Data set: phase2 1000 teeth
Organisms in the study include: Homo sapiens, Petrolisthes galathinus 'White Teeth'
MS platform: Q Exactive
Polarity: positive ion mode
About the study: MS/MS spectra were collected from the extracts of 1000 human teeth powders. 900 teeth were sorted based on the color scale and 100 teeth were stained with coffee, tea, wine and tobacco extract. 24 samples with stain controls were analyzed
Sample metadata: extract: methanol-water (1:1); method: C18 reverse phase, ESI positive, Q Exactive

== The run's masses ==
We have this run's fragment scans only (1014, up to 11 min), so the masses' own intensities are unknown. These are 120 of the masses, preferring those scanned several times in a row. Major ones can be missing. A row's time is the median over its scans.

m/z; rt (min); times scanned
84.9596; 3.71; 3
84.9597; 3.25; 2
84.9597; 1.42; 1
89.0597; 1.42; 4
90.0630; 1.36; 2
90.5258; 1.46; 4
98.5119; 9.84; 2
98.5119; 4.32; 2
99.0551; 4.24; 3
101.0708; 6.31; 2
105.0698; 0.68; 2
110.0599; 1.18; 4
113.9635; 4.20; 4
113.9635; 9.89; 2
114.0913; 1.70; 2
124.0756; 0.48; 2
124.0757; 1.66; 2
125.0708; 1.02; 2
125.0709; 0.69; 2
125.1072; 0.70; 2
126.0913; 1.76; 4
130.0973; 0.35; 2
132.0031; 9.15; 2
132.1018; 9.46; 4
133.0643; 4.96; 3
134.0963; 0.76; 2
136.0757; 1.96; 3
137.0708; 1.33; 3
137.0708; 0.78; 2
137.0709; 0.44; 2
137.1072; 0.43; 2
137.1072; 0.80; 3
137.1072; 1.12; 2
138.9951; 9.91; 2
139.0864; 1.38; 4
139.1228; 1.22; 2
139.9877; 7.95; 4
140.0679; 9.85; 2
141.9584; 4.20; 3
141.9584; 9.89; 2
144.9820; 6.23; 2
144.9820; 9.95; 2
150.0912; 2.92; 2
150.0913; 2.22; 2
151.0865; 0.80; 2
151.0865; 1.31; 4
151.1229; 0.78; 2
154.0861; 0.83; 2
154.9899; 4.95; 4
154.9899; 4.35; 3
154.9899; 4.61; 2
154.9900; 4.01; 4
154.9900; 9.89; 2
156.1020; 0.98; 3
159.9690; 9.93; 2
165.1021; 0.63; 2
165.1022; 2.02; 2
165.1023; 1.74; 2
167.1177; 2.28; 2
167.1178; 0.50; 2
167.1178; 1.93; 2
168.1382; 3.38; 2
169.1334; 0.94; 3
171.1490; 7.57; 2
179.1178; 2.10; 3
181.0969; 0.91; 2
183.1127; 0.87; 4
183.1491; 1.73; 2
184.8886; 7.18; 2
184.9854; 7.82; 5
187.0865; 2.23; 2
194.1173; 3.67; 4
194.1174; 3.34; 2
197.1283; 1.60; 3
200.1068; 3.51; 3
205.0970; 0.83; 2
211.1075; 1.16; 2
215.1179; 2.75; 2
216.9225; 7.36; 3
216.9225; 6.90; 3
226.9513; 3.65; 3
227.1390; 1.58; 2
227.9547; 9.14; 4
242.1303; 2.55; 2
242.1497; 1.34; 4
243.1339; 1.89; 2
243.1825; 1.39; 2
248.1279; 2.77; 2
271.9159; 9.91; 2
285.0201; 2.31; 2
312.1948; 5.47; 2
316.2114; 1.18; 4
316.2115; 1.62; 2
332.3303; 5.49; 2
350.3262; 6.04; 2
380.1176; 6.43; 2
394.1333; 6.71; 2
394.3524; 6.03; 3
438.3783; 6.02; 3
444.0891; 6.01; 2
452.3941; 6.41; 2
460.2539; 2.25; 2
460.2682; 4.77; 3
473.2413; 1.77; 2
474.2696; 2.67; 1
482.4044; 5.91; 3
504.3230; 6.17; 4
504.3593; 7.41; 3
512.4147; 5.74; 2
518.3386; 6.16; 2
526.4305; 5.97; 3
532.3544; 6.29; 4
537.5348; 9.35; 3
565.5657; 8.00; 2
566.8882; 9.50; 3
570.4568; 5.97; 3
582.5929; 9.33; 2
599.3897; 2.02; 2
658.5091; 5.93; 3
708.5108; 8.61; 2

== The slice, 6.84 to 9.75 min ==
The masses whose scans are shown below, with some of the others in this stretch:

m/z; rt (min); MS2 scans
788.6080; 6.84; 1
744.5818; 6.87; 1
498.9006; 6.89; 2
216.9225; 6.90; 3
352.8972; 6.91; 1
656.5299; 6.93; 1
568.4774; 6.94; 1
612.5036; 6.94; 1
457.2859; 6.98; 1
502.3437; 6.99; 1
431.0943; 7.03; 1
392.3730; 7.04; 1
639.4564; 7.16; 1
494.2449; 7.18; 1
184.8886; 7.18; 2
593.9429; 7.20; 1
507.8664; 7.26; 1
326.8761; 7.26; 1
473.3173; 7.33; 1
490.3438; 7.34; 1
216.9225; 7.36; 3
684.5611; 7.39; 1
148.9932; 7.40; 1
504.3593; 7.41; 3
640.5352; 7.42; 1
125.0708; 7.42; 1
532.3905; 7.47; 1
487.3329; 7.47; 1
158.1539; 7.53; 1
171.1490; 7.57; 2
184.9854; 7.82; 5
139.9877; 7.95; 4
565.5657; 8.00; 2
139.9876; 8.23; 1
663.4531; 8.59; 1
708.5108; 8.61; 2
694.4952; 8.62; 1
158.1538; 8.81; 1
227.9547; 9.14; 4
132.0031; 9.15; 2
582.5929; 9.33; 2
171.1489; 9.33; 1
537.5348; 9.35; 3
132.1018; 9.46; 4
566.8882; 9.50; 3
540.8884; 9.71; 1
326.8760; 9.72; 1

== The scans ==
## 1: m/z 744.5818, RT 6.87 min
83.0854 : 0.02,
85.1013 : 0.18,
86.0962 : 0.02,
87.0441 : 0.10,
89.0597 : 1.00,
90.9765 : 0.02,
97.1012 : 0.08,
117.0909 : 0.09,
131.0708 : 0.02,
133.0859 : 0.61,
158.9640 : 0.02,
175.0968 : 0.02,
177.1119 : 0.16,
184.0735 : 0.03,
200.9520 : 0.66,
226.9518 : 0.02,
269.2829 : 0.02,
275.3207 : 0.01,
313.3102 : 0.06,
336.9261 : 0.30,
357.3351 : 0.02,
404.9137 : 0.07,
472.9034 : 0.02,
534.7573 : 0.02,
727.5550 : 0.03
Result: Tentatively CCCCCCCCCCCCCCCCOCCOCCOCCOCCOCCOCCOCCOCCOCCOCCOCCO or a related isomer (C38H78O12, [M+NH4]+). (p = 0.51). Class: Organooxygen compounds.
Possible structures for C38H78O12 [M+NH4]+ (probability):
  35% CCCCCCCCCCCCCCCCOCCOCCOCCOCCOCCOCCOCCOCCOCCOCCOCCO
  65% something else
Annotated peaks:
  85.1013: C6H13+
  87.0441: C4H7O2+
  89.0597: C4H9O2+
  97.1012: C7H13+
  117.0909: C6H13O2+
  133.0859: C6H13O3+
  177.1119: C8H17O4+
  313.3102: C20H41O2+

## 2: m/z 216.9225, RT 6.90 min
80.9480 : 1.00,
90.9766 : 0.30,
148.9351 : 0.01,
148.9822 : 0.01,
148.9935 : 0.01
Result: Reads as salt cluster ion (C2H2O4ClNa4+). (p = 0.97)

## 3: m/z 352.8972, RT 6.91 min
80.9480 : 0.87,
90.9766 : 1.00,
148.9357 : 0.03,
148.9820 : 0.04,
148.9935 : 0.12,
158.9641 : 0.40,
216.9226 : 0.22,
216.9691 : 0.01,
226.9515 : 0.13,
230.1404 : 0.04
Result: Reads as inorganic or metal-containing ion. (p = 0.80)

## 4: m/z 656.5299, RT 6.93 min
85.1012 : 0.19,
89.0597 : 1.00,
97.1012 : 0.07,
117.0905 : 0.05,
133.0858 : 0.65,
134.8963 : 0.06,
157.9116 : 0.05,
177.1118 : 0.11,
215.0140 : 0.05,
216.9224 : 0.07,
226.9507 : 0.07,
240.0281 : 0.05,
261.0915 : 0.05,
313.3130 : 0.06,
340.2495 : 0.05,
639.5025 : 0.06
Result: Tentatively CCCCCCCCCCCCCCCCOCCOCCOCCOCCOCCOCCOCCOCCOCCO or a related isomer (C34H70O10, [M+NH4]+). (p = 0.65). Class: Organooxygen compounds.
Annotated peaks:
  85.1012: C6H13+
  97.1012: C7H13+
  117.0905: C6H13O2+
  340.2495: C19H34NO4+
  639.5025: C34H71O10+ (loss of NH3)

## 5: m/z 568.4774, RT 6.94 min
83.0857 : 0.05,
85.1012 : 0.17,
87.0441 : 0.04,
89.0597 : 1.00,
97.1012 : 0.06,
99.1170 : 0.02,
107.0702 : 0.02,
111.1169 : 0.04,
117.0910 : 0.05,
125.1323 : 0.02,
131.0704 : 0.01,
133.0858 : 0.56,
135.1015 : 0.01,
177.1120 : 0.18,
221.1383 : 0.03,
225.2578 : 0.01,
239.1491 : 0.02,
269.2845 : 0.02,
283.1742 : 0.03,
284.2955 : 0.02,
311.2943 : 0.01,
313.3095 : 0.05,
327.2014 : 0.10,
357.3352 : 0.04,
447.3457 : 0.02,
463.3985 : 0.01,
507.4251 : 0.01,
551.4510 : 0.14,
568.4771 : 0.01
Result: Tentatively CCCCCCCCCCCCCCCCOCCOCCOCCOCCOCCOCCOCCO or a related isomer (C30H62O8, [M+NH4]+). (p = 0.70). Class: Organooxygen compounds.
Annotated peaks:
  83.0857: C6H11+
  85.1012: C6H13+
  97.1012: C7H13+
  117.0910: C6H13O2+
  327.2014: C14H31O8+
  551.4510: C30H63O8+ (loss of NH3)
  568.4771: C30H66NO8+ (precursor)

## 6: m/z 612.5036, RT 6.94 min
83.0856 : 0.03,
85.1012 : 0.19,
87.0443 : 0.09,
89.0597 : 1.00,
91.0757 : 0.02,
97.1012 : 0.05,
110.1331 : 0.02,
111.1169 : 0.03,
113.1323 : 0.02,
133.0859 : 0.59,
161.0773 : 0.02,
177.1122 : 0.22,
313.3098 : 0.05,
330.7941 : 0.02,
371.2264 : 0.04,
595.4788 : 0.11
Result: Tentatively CCCCCCCCCCCCCCCCOCCOCCOCCOCCOCCOCCOCCOCCO or a related isomer (C32H66O9, [M+NH4]+). (p = 0.54). Class: Organooxygen compounds.
Annotated peaks:
  85.1012: C6H13+
  87.0443: C4H7O2+
  97.1012: C7H13+
  313.3098: C20H41O2+
  371.2264: C16H35O9+
  595.4788: C32H67O9+ (loss of NH3)

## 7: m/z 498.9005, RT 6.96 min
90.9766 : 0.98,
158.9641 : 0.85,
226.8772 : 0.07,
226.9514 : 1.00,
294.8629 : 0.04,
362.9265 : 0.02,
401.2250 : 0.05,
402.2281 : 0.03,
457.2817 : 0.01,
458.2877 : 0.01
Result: Reads as salt cluster ion. (p = 0.96)

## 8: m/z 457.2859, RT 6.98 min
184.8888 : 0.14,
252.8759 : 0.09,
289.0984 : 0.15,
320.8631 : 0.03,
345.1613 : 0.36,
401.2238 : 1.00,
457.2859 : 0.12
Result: Ion C28H42O3P+, likely [M+H]+ of C28H41O3P; structure open. (p = 0.70).
Possible structures for C28H41O3P [M+H]+ (probability):
  27% CC(C)(C)c1cc(C(C)(C)C)c2op(O)oc3c(C(C)(C)C)cc(C(C)(C)C)cc3c2c1
  73% something else
Annotated peaks:
  289.0984: C16H18O3P+
  345.1613: C20H26O3P+
  401.2238: C24H34O3P+ (loss of C4H8)
  457.2859: C28H42O3P+ (precursor)

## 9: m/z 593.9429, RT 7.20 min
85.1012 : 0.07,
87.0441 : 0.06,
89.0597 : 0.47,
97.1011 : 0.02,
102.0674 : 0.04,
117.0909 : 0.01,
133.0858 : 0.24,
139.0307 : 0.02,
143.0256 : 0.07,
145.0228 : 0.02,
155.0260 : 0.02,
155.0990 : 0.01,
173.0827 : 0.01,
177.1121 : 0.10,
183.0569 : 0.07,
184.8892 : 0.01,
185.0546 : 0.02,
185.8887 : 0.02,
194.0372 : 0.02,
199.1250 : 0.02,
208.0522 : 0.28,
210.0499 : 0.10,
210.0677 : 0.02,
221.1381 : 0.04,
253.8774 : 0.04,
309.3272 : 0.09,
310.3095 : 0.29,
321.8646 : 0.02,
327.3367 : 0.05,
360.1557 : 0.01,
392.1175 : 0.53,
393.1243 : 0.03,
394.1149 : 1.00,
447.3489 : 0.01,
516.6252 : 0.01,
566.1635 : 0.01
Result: Low-mass fragments fit 133.0858 C6H13O3+, 89.0597 C4H9O2+, 87.0441 C4H7O2+, 85.1012 C6H13+. Possible markers: 133.0858 (polyethylene glycol unit), 89.0597 (polyethylene glycol unit).

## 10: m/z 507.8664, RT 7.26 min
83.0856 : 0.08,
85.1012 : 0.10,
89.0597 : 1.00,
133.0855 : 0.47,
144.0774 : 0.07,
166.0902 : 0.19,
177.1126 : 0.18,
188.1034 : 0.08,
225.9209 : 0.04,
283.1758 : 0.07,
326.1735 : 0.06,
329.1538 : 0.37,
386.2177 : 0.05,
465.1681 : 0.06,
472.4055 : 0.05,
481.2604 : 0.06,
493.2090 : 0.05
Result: Low-mass fragments fit 89.0597 C4H9O2+, 85.1012 C6H13+, 83.0856 C6H11+. Possible markers: 89.0597 (polyethylene glycol unit).

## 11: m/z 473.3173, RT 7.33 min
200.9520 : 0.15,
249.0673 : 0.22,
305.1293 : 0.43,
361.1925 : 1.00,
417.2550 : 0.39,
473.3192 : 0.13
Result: Ion C29H46O3P+, likely [M+H]+ of C29H45O3P; structure open. (p = 0.92). Class: Benzene and substituted derivatives.
Possible structures for C29H45O3P [M+H]+ (probability):
  25% CC(C)(C)c1ccc(OP(C)(=O)Oc2ccc(C(C)(C)C)cc2C(C)(C)C)c(C(C)(C)C)c1
  14% bis(2,4-ditert-butylphenyl) methyl phosphite, COP(Oc1ccc(C(C)(C)C)cc1C(C)(C)C)Oc1ccc(C(C)(C)C)cc1C(C)(C)C
  11% Cc1cc(C(C)(C)C)c(OP(O)Oc2ccc(C(C)(C)C)cc2C(C)(C)C)c(C(C)(C)C)c1
  50% something else
Annotated peaks:
  249.0673: C13H14O3P+
  305.1293: C17H22O3P+
  361.1925: C21H30O3P+
  417.2550: C25H38O3P+ (loss of C4H8)
  473.3192: C29H46O3P+ (precursor)

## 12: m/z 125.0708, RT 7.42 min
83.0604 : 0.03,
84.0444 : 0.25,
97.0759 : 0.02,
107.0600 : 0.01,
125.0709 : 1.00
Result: Composition C6H9N2O+; not identified further. (p = 1.00).
Annotated peaks:
  83.0604: C4H7N2+ (loss of C2H2O)
  84.0444: C4H6NO+ (loss of C2H3N)
  97.0759: C5H9N2+ (loss of CO)
  125.0709: C6H9N2O+ (precursor)

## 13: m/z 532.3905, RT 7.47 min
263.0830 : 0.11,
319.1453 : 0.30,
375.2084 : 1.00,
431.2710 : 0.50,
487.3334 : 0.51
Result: Composition C32H55NO3P+; not identified further. (p = 0.98). Class: Benzene and substituted derivatives.
Annotated peaks:
  263.0830: C14H16O3P+
  319.1453: C18H24O3P+
  375.2084: C22H32O3P+
  431.2710: C26H40O3P+
  487.3334: C30H48O3P+ (loss of C2H7N)

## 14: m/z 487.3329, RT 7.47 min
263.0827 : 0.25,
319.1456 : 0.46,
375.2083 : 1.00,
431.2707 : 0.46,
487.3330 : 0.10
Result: Ion C30H48O3P+, likely [M+H]+ of C30H47O3P; structure open. (p = 0.98). Class: Benzene and substituted derivatives.
Possible structures for C30H47O3P [M+H]+ (probability):
  8% CCP(=O)(Oc1ccc(C(C)(C)C)cc1C(C)(C)C)Oc1ccc(C(C)(C)C)cc1C(C)(C)C (in silico)
  6% bis(2,4-ditert-butyl-6-methylphenyl) hydrogen phosphite, Cc1cc(C(C)(C)C)cc(C(C)(C)C)c1OP(O)Oc1c(C)cc(C(C)(C)C)cc1C(C)(C)C
  4% bis(2,4-ditert-butylphenyl) ethyl phosphite, CCOP(Oc1ccc(C(C)(C)C)cc1C(C)(C)C)Oc1ccc(C(C)(C)C)cc1C(C)(C)C
  4% bis(2,6-ditert-butyl-4-methylphenyl) hydrogen phosphite, Cc1cc(C(C)(C)C)c(OP(O)Oc2c(C(C)(C)C)cc(C)cc2C(C)(C)C)c(C(C)(C)C)c1
  78% something else
Annotated peaks:
  263.0827: C14H16O3P+
  319.1456: C18H24O3P+
  375.2083: C22H32O3P+
  431.2707: C26H40O3P+ (loss of C4H8)
  487.3330: C30H48O3P+ (precursor)

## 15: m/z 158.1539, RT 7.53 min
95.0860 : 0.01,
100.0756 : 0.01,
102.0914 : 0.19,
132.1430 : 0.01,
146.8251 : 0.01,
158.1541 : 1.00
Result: Ion C9H20NO+, likely [M+H]+ of C9H19NO; structure open. (p = 0.92).
Annotated peaks:
  95.0860: C7H11+
  100.0756: C5H10NO+ (loss of C4H10)
  102.0914: C5H12NO+ (loss of C4H8)
  158.1541: C9H20NO+ (precursor)

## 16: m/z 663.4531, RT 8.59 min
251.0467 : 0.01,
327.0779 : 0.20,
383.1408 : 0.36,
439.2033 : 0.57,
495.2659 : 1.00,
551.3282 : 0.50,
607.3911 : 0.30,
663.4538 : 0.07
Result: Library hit: Tris(2,4-di-tert-butylphenyl)phosphate; C42H63O4P; [M+H]+; CC(C)(C)c1ccc(OP(=O)(Oc2ccc(C(C)(C)C)cc2C(C)(C)C)Oc2ccc(C(C)(C)C)cc2C(C)(C)C)c(C(C)(C)C)c1. (Organic acids and derivatives > Organic phosphoric acids and derivatives).
Annotated peaks:
  383.1408: C22H24O4P+
  439.2033: C26H32O4P+
  495.2659: C30H40O4P+
  551.3282: C34H48O4P+
  607.3911: C38H56O4P+ (loss of C4H8)
  663.4538: C42H64O4P+ (precursor)

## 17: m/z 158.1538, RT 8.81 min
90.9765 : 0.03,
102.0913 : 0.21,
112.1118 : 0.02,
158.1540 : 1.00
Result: Ion C9H20NO+, likely [M+H]+ of C9H19NO; structure open. (p = 0.92).
Annotated peaks:
  102.0913: C5H12NO+ (loss of C4H8)
  112.1118: C7H14N+ (loss of C2H6O)
  158.1540: C9H20NO+ (precursor)

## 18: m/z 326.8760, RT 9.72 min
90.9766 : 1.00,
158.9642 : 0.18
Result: Reads as salt cluster ion (C2H6O6Cl2Na4K+). (p = 0.97)

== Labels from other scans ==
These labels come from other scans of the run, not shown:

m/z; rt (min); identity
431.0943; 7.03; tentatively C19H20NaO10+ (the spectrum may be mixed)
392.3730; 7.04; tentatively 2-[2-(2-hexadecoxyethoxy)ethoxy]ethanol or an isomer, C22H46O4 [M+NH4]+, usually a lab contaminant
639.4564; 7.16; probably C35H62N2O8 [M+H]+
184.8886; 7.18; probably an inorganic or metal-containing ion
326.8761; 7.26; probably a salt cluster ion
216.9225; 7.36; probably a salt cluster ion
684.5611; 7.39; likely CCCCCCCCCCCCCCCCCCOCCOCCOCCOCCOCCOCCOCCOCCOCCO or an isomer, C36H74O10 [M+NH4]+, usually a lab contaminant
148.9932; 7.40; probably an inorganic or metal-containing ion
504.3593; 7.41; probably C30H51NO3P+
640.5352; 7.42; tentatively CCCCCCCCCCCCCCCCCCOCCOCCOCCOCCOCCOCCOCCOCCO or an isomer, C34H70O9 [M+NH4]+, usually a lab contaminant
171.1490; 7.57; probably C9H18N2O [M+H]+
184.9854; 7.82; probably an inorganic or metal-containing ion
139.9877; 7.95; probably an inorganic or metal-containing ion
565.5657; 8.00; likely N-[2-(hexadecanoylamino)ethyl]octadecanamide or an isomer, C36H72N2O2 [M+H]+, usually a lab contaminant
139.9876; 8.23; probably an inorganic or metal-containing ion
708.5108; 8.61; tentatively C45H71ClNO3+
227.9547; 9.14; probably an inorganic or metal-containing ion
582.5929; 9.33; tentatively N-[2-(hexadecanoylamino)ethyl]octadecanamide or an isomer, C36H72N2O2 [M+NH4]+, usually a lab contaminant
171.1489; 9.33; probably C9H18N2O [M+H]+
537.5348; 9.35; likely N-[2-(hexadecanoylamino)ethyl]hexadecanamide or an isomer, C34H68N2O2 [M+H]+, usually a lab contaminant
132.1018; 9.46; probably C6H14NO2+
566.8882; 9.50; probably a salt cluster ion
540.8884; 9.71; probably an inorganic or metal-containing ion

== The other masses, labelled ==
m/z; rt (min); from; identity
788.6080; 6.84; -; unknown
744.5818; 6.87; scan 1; tentatively CCCCCCCCCCCCCCCCOCCOCCOCCOCCOCCOCCOCCOCCOCCOCCOCCO or an isomer, C38H78O12 [M+NH4]+, usually a lab contaminant
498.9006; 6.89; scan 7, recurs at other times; probably a salt cluster ion (perhaps background, or a peak's tail)
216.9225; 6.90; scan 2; probably a salt cluster ion
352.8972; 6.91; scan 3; probably an inorganic or metal-containing ion
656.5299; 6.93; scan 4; tentatively CCCCCCCCCCCCCCCCOCCOCCOCCOCCOCCOCCOCCOCCOCCO or an isomer, C34H70O10 [M+NH4]+, usually a lab contaminant
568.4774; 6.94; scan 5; tentatively CCCCCCCCCCCCCCCCOCCOCCOCCOCCOCCOCCOCCO or an isomer, C30H62O8 [M+NH4]+, usually a lab contaminant
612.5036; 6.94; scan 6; tentatively CCCCCCCCCCCCCCCCOCCOCCOCCOCCOCCOCCOCCOCCO or an isomer, C32H66O9 [M+NH4]+, usually a lab contaminant
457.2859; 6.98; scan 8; probably C28H41O3P [M+H]+
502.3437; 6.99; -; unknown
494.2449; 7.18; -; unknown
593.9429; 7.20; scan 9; unknown
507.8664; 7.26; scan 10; unknown
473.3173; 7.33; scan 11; probably C29H45O3P [M+H]+
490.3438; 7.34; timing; probably [M+NH4]+ of the molecule that gives 473.3173 (C29H45O3P)
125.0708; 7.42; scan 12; C6H9N2O+
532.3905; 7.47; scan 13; C32H55NO3P+
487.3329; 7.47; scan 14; probably C30H47O3P [M+H]+
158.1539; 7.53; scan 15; probably C9H19NO [M+H]+
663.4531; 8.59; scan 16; putatively Tris(2,4-di-tert-butylphenyl)phosphate, C42H63O4P [M+H]+, usually a lab contaminant
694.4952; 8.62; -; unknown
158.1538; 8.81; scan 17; probably C9H19NO [M+H]+
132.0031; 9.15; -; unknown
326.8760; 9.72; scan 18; probably a salt cluster ion

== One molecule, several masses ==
- At 7.33 min, 2 masses probably come from one molecule, C29H45O3P: 473.3173 [M+H]+ and 490.3438 [M+NH4]+.